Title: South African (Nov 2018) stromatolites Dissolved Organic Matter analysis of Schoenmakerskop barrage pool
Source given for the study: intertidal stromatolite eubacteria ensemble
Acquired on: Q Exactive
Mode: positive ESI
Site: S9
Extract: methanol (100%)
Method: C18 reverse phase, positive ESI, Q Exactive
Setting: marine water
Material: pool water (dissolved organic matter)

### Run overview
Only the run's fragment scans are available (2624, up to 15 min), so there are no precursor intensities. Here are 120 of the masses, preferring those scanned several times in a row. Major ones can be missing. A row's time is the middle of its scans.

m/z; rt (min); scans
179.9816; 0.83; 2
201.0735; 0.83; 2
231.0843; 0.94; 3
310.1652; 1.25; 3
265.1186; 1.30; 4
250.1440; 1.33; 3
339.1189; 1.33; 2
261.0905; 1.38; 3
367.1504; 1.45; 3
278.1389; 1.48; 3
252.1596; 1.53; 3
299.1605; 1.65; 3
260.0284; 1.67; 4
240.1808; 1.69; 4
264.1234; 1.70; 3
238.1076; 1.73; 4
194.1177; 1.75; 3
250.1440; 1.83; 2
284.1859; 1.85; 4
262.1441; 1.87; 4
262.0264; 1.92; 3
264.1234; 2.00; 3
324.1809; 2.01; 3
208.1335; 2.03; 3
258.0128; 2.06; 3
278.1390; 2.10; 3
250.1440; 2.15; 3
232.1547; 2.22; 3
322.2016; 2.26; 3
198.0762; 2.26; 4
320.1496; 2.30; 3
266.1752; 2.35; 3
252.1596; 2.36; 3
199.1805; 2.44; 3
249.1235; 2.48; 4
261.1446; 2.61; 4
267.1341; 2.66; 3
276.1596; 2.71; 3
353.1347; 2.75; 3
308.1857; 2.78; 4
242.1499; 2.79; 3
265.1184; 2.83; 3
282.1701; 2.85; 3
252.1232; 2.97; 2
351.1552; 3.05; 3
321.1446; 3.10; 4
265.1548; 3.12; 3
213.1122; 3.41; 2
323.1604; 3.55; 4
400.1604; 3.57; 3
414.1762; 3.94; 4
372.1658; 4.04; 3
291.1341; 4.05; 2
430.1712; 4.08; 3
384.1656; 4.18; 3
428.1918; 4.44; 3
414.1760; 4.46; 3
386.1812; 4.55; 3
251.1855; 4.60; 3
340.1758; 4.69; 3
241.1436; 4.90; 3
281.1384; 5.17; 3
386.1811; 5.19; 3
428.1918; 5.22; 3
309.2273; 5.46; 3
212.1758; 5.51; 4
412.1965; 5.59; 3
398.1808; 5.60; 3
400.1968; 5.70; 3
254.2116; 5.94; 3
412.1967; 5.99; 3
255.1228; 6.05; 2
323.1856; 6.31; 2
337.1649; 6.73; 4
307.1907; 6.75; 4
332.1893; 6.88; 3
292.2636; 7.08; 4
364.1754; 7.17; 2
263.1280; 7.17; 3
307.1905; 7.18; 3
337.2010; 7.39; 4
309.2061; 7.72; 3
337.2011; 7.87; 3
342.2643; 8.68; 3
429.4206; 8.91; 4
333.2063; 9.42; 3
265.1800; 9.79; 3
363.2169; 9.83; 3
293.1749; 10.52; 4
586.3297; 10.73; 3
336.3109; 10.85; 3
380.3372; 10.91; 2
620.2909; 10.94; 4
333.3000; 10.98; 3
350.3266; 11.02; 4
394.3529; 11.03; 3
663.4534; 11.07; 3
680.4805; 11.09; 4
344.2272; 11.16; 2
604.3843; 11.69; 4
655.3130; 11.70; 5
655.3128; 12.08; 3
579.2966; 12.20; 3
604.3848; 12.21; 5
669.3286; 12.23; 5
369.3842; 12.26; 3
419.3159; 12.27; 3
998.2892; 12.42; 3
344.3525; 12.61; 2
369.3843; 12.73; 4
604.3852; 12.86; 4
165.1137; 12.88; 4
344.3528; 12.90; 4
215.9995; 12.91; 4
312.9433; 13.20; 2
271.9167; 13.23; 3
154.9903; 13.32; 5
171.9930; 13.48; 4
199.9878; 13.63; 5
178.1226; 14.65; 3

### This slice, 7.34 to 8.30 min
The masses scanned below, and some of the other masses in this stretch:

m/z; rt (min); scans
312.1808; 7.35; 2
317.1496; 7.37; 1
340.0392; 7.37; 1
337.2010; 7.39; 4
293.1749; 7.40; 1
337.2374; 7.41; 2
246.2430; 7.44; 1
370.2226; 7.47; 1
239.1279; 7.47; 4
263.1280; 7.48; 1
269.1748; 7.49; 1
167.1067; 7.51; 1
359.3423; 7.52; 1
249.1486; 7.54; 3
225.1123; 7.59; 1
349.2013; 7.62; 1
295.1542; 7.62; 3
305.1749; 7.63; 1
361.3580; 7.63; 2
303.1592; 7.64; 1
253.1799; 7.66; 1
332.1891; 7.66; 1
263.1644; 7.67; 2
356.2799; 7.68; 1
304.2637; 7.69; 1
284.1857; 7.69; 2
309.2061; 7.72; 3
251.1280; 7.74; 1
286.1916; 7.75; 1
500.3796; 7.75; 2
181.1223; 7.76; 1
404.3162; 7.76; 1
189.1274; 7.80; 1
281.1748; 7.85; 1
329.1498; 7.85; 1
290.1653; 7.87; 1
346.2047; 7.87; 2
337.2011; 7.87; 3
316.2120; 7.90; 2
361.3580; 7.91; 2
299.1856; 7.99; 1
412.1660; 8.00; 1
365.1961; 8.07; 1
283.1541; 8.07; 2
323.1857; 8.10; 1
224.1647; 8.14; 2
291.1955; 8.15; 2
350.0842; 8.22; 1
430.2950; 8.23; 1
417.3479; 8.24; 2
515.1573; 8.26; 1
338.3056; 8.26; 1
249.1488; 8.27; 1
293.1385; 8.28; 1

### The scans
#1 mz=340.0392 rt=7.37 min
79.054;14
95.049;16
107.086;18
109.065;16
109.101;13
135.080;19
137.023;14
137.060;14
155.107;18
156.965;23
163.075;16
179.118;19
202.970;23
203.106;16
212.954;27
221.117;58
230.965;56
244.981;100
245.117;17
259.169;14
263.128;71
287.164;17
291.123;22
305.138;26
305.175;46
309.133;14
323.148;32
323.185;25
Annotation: Low-mass fragments fit 135.080 C9H11O+, 109.101 C8H13+, 109.065 C7H9O+, 107.086 C8H11+, 95.049 C6H7O+, 79.054 C6H7+.

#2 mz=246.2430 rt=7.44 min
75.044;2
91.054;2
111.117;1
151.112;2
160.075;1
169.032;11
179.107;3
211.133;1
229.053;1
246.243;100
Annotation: Low-mass fragments fit 75.044 C3H7O2+.

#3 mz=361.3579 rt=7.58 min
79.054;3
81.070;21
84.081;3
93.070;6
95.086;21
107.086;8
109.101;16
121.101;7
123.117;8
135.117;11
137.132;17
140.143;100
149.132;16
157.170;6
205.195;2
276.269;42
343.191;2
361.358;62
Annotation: C24H45N2+; most likely C24H44N2 as [M+H]+. No structure assigned.
Peaks:
  m/z 81.070 C6H9+
  m/z 93.070 C7H9+
  m/z 95.086 C7H11+
  m/z 107.086 C8H11+
  m/z 109.101 C8H13+
  m/z 121.101 C9H13+
  m/z 123.117 C9H15+
  m/z 135.117 C10H15+
  m/z 137.132 C10H17+
  m/z 140.143 C9H18N+
  m/z 149.132 C11H17+
  m/z 157.170 C9H21N2+
  m/z 276.269 C19H34N+ (C5H11N lost)
  m/z 361.358 C24H45N2+ (precursor)

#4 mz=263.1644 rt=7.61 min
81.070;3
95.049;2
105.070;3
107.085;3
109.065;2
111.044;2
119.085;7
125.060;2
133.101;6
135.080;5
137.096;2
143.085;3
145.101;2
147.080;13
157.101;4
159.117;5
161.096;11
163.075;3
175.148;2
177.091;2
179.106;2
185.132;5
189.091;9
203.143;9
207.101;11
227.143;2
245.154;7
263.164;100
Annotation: Ion formula C16H23O3+; adduct and structure open.
Peaks:
  m/z 81.070 C6H9+
  m/z 95.049 C6H7O+
  m/z 105.070 C8H9+
  m/z 107.085 C8H11+
  m/z 109.065 C7H9O+
  m/z 111.044 C6H7O2+
  m/z 119.085 C9H11+
  m/z 125.060 C7H9O2+
  m/z 133.101 C10H13+
  m/z 135.080 C9H11O+
  m/z 137.096 C9H13O+
  m/z 143.085 C11H11+
  m/z 145.101 C11H13+
  m/z 147.080 C10H11O+
  m/z 157.101 C12H13+
  m/z 159.117 C12H15+
  m/z 161.096 C11H13O+
  m/z 163.075 C10H11O2+
  m/z 175.148 C13H19+ (C3H4O3 lost)
  m/z 177.091 C11H13O2+ (C5H10O lost)
  m/z 179.106 C11H15O2+ (C5H8O lost)
  m/z 185.132 C14H17+ (C2H6O3 lost)
  m/z 189.091 C12H13O2+ (C4H10O lost)
  m/z 203.143 C14H19O+ (C2H4O2 lost)
  m/z 207.101 C12H15O3+ (C4H8 lost)
  m/z 227.143 C16H19O+ (2 H2O lost)
  m/z 245.154 C16H21O2+ (H2O lost)
  m/z 263.164 C16H23O3+ (precursor)

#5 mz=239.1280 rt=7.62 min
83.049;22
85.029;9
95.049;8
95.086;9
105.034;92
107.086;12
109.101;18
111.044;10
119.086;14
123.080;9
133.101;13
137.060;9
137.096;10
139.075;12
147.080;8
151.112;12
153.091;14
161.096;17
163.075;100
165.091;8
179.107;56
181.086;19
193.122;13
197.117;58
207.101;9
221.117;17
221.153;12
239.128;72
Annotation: C13H19O4+; most likely C13H18O4 as [M+H]+. No structure assigned. Class: Benzene and substituted derivatives.
Peaks:
  m/z 83.049 C5H7O+
  m/z 85.029 C4H5O2+
  m/z 95.049 C6H7O+
  m/z 95.086 C7H11+
  m/z 105.034 C7H5O+
  m/z 107.086 C8H11+
  m/z 109.101 C8H13+
  m/z 111.044 C6H7O2+
  m/z 119.086 C9H11+
  m/z 123.080 C8H11O+
  m/z 133.101 C10H13+
  m/z 137.060 C8H9O2+
  m/z 137.096 C9H13O+
  m/z 139.075 C8H11O2+
  m/z 147.080 C10H11O+ (C3H8O3 lost)
  m/z 151.112 C10H15O+ (C3H4O3 lost)
  m/z 153.091 C9H13O2+ (C4H6O2 lost)
  m/z 161.096 C11H13O+ (C2H6O3 lost)
  m/z 163.075 C10H11O2+ (C3H8O2 lost)
  m/z 165.091 C10H13O2+ (C3H6O2 lost)
  m/z 179.107 C11H15O2+ (C2H4O2 lost)
  m/z 181.086 C10H13O3+ (C3H6O lost)
  m/z 193.122 C12H17O2+ (CH2O2 lost)
  m/z 197.117 C11H17O3+ (C2H2O lost)
  m/z 207.101 C12H15O3+ (CH4O lost)
  m/z 221.117 C13H17O3+ (H2O lost)
  m/z 239.128 C13H19O4+ (precursor)

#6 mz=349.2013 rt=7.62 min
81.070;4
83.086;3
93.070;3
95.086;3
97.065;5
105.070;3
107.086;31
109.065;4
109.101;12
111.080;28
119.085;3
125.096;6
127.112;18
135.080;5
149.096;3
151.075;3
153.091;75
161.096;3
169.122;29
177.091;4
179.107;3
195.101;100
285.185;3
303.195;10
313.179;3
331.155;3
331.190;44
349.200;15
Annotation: Ion formula C20H29O5+; adduct and structure open.
Peaks:
  m/z 81.070 C6H9+
  m/z 97.065 C6H9O+
  m/z 107.086 C8H11+
  m/z 109.101 C8H13+
  m/z 111.080 C7H11O+
  m/z 125.096 C8H13O+
  m/z 127.112 C8H15O+
  m/z 135.080 C9H11O+
  m/z 153.091 C9H13O2+
  m/z 169.122 C10H17O2+
  m/z 195.101 C11H15O3+
  m/z 303.195 C19H27O3+ (CH2O2 lost)
  m/z 331.190 C20H27O4+ (H2O lost)
  m/z 349.200 C20H29O5+ (precursor)

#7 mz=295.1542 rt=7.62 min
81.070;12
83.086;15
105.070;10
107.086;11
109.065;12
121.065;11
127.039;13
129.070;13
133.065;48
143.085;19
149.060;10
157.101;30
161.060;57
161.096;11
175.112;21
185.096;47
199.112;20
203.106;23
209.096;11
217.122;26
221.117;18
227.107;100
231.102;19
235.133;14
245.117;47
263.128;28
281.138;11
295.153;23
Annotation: Ion formula C16H23O5+; adduct and structure open.
Peaks:
  m/z 81.070 C6H9+
  m/z 83.086 C6H11+
  m/z 105.070 C8H9+
  m/z 107.086 C8H11+
  m/z 109.065 C7H9O+
  m/z 121.065 C8H9O+
  m/z 127.039 C6H7O3+
  m/z 129.070 C10H9+
  m/z 133.065 C9H9O+
  m/z 143.085 C11H11+
  m/z 149.060 C9H9O2+
  m/z 157.101 C12H13+
  m/z 161.060 C10H9O2+
  m/z 161.096 C11H13O+
  m/z 175.112 C12H15O+
  m/z 185.096 C13H13O+
  m/z 199.112 C14H15O+
  m/z 203.106 C13H15O2+ (C3H8O3 lost)
  m/z 209.096 C15H13O+
  m/z 217.122 C14H17O2+ (C2H6O3 lost)
  m/z 221.117 C13H17O3+ (C3H6O2 lost)
  m/z 227.107 C15H15O2+
  m/z 231.102 C14H15O3+
  m/z 235.133 C14H19O3+ (C2H4O2 lost)
  m/z 245.117 C15H17O3+
  m/z 263.128 C15H19O4+ (CH4O lost)
  m/z 281.138 C15H21O5+ (CH2 lost)
  m/z 295.153 C16H23O5+ (precursor)

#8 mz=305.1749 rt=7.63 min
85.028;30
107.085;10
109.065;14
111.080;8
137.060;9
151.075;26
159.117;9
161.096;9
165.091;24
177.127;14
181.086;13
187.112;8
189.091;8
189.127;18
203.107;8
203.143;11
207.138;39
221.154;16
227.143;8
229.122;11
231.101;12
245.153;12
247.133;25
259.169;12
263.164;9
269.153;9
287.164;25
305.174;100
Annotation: Ion formula C18H25O4+; adduct and structure open.
Peaks:
  m/z 85.028 C4H5O2+
  m/z 107.085 C8H11+
  m/z 109.065 C7H9O+
  m/z 111.080 C7H11O+
  m/z 137.060 C8H9O2+
  m/z 151.075 C9H11O2+
  m/z 159.117 C12H15+
  m/z 161.096 C11H13O+
  m/z 165.091 C10H13O2+
  m/z 177.127 C12H17O+
  m/z 181.086 C10H13O3+
  m/z 187.112 C13H15O+
  m/z 189.091 C12H13O2+
  m/z 189.127 C13H17O+
  m/z 203.107 C13H15O2+
  m/z 203.143 C14H19O+
  m/z 207.138 C13H19O2+ (C5H6O2 lost)
  m/z 221.154 C14H21O2+ (C4H4O2 lost)
  m/z 227.143 C16H19O+ (C2H6O3 lost)
  m/z 229.122 C15H17O2+ (C3H8O2 lost)
  m/z 231.101 C14H15O3+ (C4H10O lost)
  m/z 245.153 C16H21O2+ (C2H4O2 lost)
  m/z 247.133 C15H19O3+ (C3H6O lost)
  m/z 259.169 C17H23O2+ (CH2O2 lost)
  m/z 263.164 C16H23O3+ (C2H2O lost)
  m/z 269.153 C18H21O2+ (2 H2O lost)
  m/z 287.164 C18H23O3+ (H2O lost)
  m/z 305.174 C18H25O4+ (precursor)

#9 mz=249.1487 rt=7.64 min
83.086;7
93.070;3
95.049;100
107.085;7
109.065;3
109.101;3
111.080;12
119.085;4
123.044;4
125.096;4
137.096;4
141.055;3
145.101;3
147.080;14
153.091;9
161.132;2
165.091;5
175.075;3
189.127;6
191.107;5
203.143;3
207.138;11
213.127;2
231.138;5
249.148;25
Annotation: Ion formula C15H21O3+; adduct and structure open.
Peaks:
  m/z 83.086 C6H11+
  m/z 95.049 C6H7O+
  m/z 107.085 C8H11+
  m/z 111.080 C7H11O+
  m/z 137.096 C9H13O+
  m/z 147.080 C10H11O+
  m/z 153.091 C9H13O2+ (C6H8O lost)
  m/z 165.091 C10H13O2+ (C5H8O lost)
  m/z 189.127 C13H17O+ (C2H4O2 lost)
  m/z 191.107 C12H15O2+ (C3H6O lost)
  m/z 207.138 C13H19O2+ (C2H2O lost)
  m/z 231.138 C15H19O2+ (H2O lost)
  m/z 249.148 C15H21O3+ (precursor)

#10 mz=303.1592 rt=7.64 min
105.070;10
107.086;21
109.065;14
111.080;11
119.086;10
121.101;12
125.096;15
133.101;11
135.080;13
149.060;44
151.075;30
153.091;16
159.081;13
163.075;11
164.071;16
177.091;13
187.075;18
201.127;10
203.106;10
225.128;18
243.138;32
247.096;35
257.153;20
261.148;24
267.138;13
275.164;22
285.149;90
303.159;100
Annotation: Ion formula C18H23O4+; adduct and structure open.
Peaks:
  m/z 105.070 C8H9+
  m/z 107.086 C8H11+
  m/z 109.065 C7H9O+
  m/z 111.080 C7H11O+
  m/z 119.086 C9H11+
  m/z 121.101 C9H13+
  m/z 125.096 C8H13O+
  m/z 133.101 C10H13+
  m/z 135.080 C9H11O+
  m/z 149.060 C9H9O2+
  m/z 151.075 C9H11O2+
  m/z 153.091 C9H13O2+
  m/z 159.081 C11H11O+
  m/z 163.075 C10H11O2+
  m/z 177.091 C11H13O2+
  m/z 187.075 C12H11O2+
  m/z 201.127 C14H17O+
  m/z 203.106 C13H15O2+
  m/z 225.128 C16H17O+ (C2H6O3 lost)
  m/z 243.138 C16H19O2+ (C2H4O2 lost)
  m/z 247.096 C14H15O4+ (C4H8 lost)
  m/z 257.153 C17H21O2+ (CH2O2 lost)
  m/z 261.148 C16H21O3+ (C2H2O lost)
  m/z 267.138 C18H19O2+ (2 H2O lost)
  m/z 275.164 C17H23O3+ (CO lost)
  m/z 285.149 C18H21O3+ (H2O lost)
  m/z 303.159 C18H23O4+ (precursor)

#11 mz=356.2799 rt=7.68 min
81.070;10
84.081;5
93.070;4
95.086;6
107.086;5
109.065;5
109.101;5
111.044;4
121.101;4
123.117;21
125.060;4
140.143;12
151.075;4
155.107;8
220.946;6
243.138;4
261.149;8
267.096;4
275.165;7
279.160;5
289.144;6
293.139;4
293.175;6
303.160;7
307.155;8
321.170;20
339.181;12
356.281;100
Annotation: C20H38NO4+; most likely C20H37NO4 as [M+H]+. No structure assigned. A better scan would help confirm this.
Peaks:
  m/z 81.070 C6H9+
  m/z 84.081 C5H10N+
  m/z 93.070 C7H9+
  m/z 95.086 C7H11+
  m/z 107.086 C8H11+
  m/z 109.065 C7H9O+
  m/z 109.101 C8H13+
  m/z 111.044 C6H7O2+
  m/z 121.101 C9H13+
  m/z 123.117 C9H15+
  m/z 125.060 C7H9O2+
  m/z 140.143 C9H18N+
  m/z 151.075 C9H11O2+
  m/z 155.107 C9H15O2+
  m/z 356.281 C20H38NO4+ (precursor)
Chance of each structure for C20H37NO4 [M+H]+:
  COC(=O)CCCCCCCCC(=O)OC1CC(C)(C)NC(C)(C)C1 (in silico) (0.18)
  not listed (0.82)

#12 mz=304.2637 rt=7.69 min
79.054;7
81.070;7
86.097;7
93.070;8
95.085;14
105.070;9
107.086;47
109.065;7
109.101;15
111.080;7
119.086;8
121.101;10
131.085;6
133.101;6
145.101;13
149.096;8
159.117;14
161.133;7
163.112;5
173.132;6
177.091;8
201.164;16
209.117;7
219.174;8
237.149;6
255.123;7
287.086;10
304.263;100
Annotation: Tentative composition C20H34NO+.
Peaks:
  m/z 79.054 C6H7+
  m/z 81.070 C6H9+
  m/z 86.097 C5H12N+
  m/z 93.070 C7H9+
  m/z 95.085 C7H11+
  m/z 105.070 C8H9+
  m/z 107.086 C8H11+
  m/z 109.065 C7H9O+
  m/z 109.101 C8H13+
  m/z 111.080 C7H11O+
  m/z 119.086 C9H11+
  m/z 121.101 C9H13+
  m/z 131.085 C10H11+
  m/z 133.101 C10H13+
  m/z 145.101 C11H13+
  m/z 149.096 C10H13O+
  m/z 159.117 C12H15+
  m/z 161.133 C12H17+
  m/z 163.112 C11H15O+
  m/z 173.132 C13H17+
  m/z 201.164 C15H21+
  m/z 219.174 C15H23O+ (C5H11N lost)
  m/z 304.263 C20H34NO+ (precursor)
Chance of each structure for C20H33NO [M+H]+:
  COC1CCC2(C)C(=CCC3C2CCC2(C)C(N)CCC32)C1 (0.13)
  CC1(O)C=C2CCC3C(CCC4(C)C(N)CCC34)C2(C)CC1 (0.10)
  CNC1CCC2C3CCC4CC(O)C=CC4(C)C3CCC12C (0.07)
  CNC1CCC2C3CCC4=CC(O)CCC4(C)C3CCC12C (0.04)
  not listed (0.66)

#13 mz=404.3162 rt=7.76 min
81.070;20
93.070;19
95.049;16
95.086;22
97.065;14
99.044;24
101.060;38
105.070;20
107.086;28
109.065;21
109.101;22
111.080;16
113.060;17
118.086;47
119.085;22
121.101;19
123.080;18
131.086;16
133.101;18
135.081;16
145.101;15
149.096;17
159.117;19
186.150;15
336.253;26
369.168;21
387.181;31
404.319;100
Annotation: Losses from the precursor: C5H8 to 336.253. Low-mass fragments fit 159.117 C12H15+, 149.096 C10H13O+, 145.101 C11H13+, 135.081 C9H11O+, 133.101 C10H13+, 131.086 C10H11+, 123.080 C8H11O+, 121.101 C9H13+, 119.085 C9H11+, 118.086 C5H12NO2+, 113.060 C6H9O2+, 111.080 C7H11O+, 109.101 C8H13+, 109.065 C7H9O+, 107.086 C8H11+, 105.070 C8H9+, 101.060 C5H9O2+, 99.044 C5H7O2+, 97.065 C6H9O+, 95.086 C7H11+, 95.049 C6H7O+, 93.070 C7H9+, 81.070 C6H9+.

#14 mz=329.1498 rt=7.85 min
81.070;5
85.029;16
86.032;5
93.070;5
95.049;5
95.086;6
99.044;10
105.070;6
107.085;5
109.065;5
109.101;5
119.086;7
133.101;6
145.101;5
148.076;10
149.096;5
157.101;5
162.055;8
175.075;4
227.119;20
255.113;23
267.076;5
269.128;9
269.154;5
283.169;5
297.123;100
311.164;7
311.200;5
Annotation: C18H21N2O4+; most likely C18H20N2O4 as [M+H]+. No structure assigned.
Peaks:
  m/z 81.070 C6H9+
  m/z 85.029 C4H5O2+
  m/z 93.070 C7H9+
  m/z 95.049 C6H7O+
  m/z 95.086 C7H11+
  m/z 99.044 C5H7O2+
  m/z 105.070 C8H9+
  m/z 107.085 C8H11+
  m/z 109.065 C7H9O+
  m/z 109.101 C8H13+
  m/z 119.086 C9H11+
  m/z 133.101 C10H13+
  m/z 145.101 C11H13+
  m/z 148.076 C9H10NO+
  m/z 149.096 C10H13O+
  m/z 157.101 C12H13+
  m/z 162.055 C9H8NO2+
  m/z 175.075 C11H11O2+
  m/z 255.113 C15H15N2O2+ (C3H6O2 lost)
  m/z 267.076 C15H11N2O3+
  m/z 269.128 C16H17N2O2+ (C2H4O2 lost)
  m/z 297.123 C17H17N2O3+ (CH4O lost)

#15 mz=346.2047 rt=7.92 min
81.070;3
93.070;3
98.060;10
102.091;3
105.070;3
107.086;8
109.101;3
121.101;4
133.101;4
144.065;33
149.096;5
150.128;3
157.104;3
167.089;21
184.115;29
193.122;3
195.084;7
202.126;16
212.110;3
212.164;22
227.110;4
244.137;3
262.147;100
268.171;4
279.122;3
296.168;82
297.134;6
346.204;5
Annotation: C17H32NO4S+; most likely C17H31NO4S as [M+H]+. No structure assigned.
Peaks:
  m/z 98.060 C5H8NO+
  m/z 107.086 C8H11+
  m/z 133.101 C10H13+
  m/z 144.065 C6H10NO3+
  m/z 149.096 C10H13O+
  m/z 167.089 C10H15S+
  m/z 184.115 C10H18NS+
  m/z 202.126 C10H20NOS+
  m/z 212.164 C12H22NO2+
  m/z 262.147 C12H24NO3S+ (C5H8O lost)
  m/z 296.168 C16H26NO2S+
  m/z 346.204 C17H32NO4S+ (precursor)

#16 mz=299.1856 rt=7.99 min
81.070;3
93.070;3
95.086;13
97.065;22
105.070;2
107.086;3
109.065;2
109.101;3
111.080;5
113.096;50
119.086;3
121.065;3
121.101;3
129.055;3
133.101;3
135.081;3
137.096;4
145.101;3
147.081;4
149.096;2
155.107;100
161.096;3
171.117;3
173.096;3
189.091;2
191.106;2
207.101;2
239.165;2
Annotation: Tentatively Artemether, COC1OC2OC3(C)CCC4C(C)CCC(C1C)C24OO3 or a related isomer (C16H26O5, [M+H]+).
Peaks:
  m/z 95.086 C7H11+
  m/z 97.065 C6H9O+
  m/z 111.080 C7H11O+
  m/z 113.096 C7H13O+
  m/z 137.096 C9H13O+
  m/z 155.107 C9H15O2+
Chance of each structure for C16H26O5 [M+H]+:
  Artemether, COC1OC2OC3(C)CCC4C(C)CCC(C1C)C24OO3 (0.10)
  not listed (0.90)

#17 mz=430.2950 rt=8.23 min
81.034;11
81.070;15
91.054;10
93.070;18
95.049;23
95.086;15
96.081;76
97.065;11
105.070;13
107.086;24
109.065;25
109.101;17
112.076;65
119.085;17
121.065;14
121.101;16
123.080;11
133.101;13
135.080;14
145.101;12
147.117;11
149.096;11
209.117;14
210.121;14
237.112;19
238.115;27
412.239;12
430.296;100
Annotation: Tentative composition C26H40NO4+. A better scan would help confirm this.
Peaks:
  m/z 81.034 C5H5O+
  m/z 81.070 C6H9+
  m/z 91.054 C7H7+
  m/z 93.070 C7H9+
  m/z 95.049 C6H7O+
  m/z 95.086 C7H11+
  m/z 96.081 C6H10N+
  m/z 97.065 C6H9O+
  m/z 105.070 C8H9+
  m/z 107.086 C8H11+
  m/z 109.065 C7H9O+
  m/z 109.101 C8H13+
  m/z 112.076 C6H10NO+
  m/z 119.085 C9H11+
  m/z 121.065 C8H9O+
  m/z 121.101 C9H13+
  m/z 123.080 C8H11O+
  m/z 133.101 C10H13+
  m/z 135.080 C9H11O+
  m/z 145.101 C11H13+
  m/z 147.117 C11H15+
  m/z 149.096 C10H13O+
  m/z 209.117 C12H17O3+
  m/z 237.112 C13H17O4+
  m/z 430.296 C26H40NO4+ (precursor)

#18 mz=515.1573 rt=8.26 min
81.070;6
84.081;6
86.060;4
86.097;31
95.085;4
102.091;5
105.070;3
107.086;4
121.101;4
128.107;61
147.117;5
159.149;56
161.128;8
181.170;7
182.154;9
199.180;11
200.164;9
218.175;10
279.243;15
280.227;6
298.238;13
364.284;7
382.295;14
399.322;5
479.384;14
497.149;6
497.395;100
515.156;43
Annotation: Low-mass fragments fit 161.128 C7H17N2O2+, 159.149 C8H19N2O+, 147.117 C11H15+, 128.107 C7H14NO+, 86.097 C5H12N+, 84.081 C5H10N+, 81.070 C6H9+. Possible markers: 86.097 (leucine or isoleucine immonium).

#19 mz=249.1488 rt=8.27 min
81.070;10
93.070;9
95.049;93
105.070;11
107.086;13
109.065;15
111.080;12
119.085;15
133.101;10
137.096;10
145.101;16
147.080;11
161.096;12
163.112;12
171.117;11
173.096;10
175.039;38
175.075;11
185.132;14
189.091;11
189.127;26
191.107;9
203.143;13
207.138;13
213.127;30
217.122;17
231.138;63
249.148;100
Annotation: C15H21O3+; most likely C15H20O3 as [M+H]+. No structure assigned.
Peaks:
  m/z 81.070 C6H9+
  m/z 93.070 C7H9+
  m/z 95.049 C6H7O+
  m/z 105.070 C8H9+
  m/z 107.086 C8H11+
  m/z 109.065 C7H9O+
  m/z 111.080 C7H11O+
  m/z 119.085 C9H11+
  m/z 133.101 C10H13+
  m/z 137.096 C9H13O+
  m/z 145.101 C11H13+
  m/z 147.080 C10H11O+
  m/z 161.096 C11H13O+ (C4H8O2 lost)
  m/z 163.112 C11H15O+ (C4H6O2 lost)
  m/z 171.117 C13H15+ (C2H6O3 lost)
  m/z 173.096 C12H13O+ (C3H8O2 lost)
  m/z 175.075 C11H11O2+ (C4H10O lost)
  m/z 185.132 C14H17+ (CH2O2 + H2O lost)
  m/z 189.091 C12H13O2+ (C3H8O lost)
  m/z 189.127 C13H17O+ (C2H4O2 lost)
  m/z 191.107 C12H15O2+ (C3H6O lost)
  m/z 203.143 C14H19O+ (CH2O2 lost)
  m/z 207.138 C13H19O2+ (C2H2O lost)
  m/z 213.127 C15H17O+ (2 H2O lost)
  m/z 217.122 C14H17O2+ (CH4O lost)
  m/z 231.138 C15H19O2+ (H2O lost)
  m/z 249.148 C15H21O3+ (precursor)

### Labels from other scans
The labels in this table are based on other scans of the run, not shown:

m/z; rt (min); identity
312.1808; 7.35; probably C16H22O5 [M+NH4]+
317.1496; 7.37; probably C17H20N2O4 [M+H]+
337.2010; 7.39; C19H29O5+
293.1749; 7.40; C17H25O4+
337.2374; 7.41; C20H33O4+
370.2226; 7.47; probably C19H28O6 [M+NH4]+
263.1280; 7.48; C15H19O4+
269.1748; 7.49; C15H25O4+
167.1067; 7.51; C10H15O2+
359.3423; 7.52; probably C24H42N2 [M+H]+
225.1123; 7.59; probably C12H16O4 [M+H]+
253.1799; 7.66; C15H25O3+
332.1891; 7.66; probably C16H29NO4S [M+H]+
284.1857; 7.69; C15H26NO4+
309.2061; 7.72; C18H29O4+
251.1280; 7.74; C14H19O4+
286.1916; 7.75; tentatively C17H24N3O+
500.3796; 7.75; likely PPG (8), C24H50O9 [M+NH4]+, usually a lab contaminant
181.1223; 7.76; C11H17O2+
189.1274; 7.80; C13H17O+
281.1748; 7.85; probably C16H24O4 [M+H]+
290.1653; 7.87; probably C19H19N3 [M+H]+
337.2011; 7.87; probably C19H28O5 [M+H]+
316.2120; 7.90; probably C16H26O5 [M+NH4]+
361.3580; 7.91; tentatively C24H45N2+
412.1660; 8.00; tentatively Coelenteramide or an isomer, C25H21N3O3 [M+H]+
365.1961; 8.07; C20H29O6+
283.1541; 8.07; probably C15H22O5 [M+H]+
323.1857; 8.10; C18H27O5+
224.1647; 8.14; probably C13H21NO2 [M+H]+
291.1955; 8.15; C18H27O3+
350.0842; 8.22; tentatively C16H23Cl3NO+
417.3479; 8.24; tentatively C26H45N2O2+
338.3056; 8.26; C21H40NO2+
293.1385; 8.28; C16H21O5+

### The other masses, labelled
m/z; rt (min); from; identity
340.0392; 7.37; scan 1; unlabelled
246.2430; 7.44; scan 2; unlabelled
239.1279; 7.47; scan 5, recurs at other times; probably C13H18O4 [M+H]+ (perhaps background, or a peak's tail)
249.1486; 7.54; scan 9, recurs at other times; C15H21O3+ (perhaps background, or a peak's tail)
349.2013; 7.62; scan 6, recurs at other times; C20H29O5+ (perhaps background, or a peak's tail)
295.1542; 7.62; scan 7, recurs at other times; C16H23O5+ (perhaps background, or a peak's tail)
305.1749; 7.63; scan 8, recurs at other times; C18H25O4+ (perhaps background, or a peak's tail)
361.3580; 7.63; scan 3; probably C24H44N2 [M+H]+
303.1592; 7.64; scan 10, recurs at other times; C18H23O4+ (perhaps background, or a peak's tail)
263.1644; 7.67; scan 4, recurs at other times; C16H23O3+ (perhaps background, or a peak's tail)
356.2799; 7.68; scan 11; probably C20H37NO4 [M+H]+
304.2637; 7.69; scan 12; tentatively C20H34NO+
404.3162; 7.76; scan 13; unlabelled
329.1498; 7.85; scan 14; probably C18H20N2O4 [M+H]+
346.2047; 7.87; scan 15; probably C17H31NO4S [M+H]+
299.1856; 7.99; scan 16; tentatively Artemether or an isomer, C16H26O5 [M+H]+
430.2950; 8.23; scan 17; tentatively C26H40NO4+
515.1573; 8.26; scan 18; unlabelled
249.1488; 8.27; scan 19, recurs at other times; probably C15H20O3 [M+H]+ (perhaps background, or a peak's tail)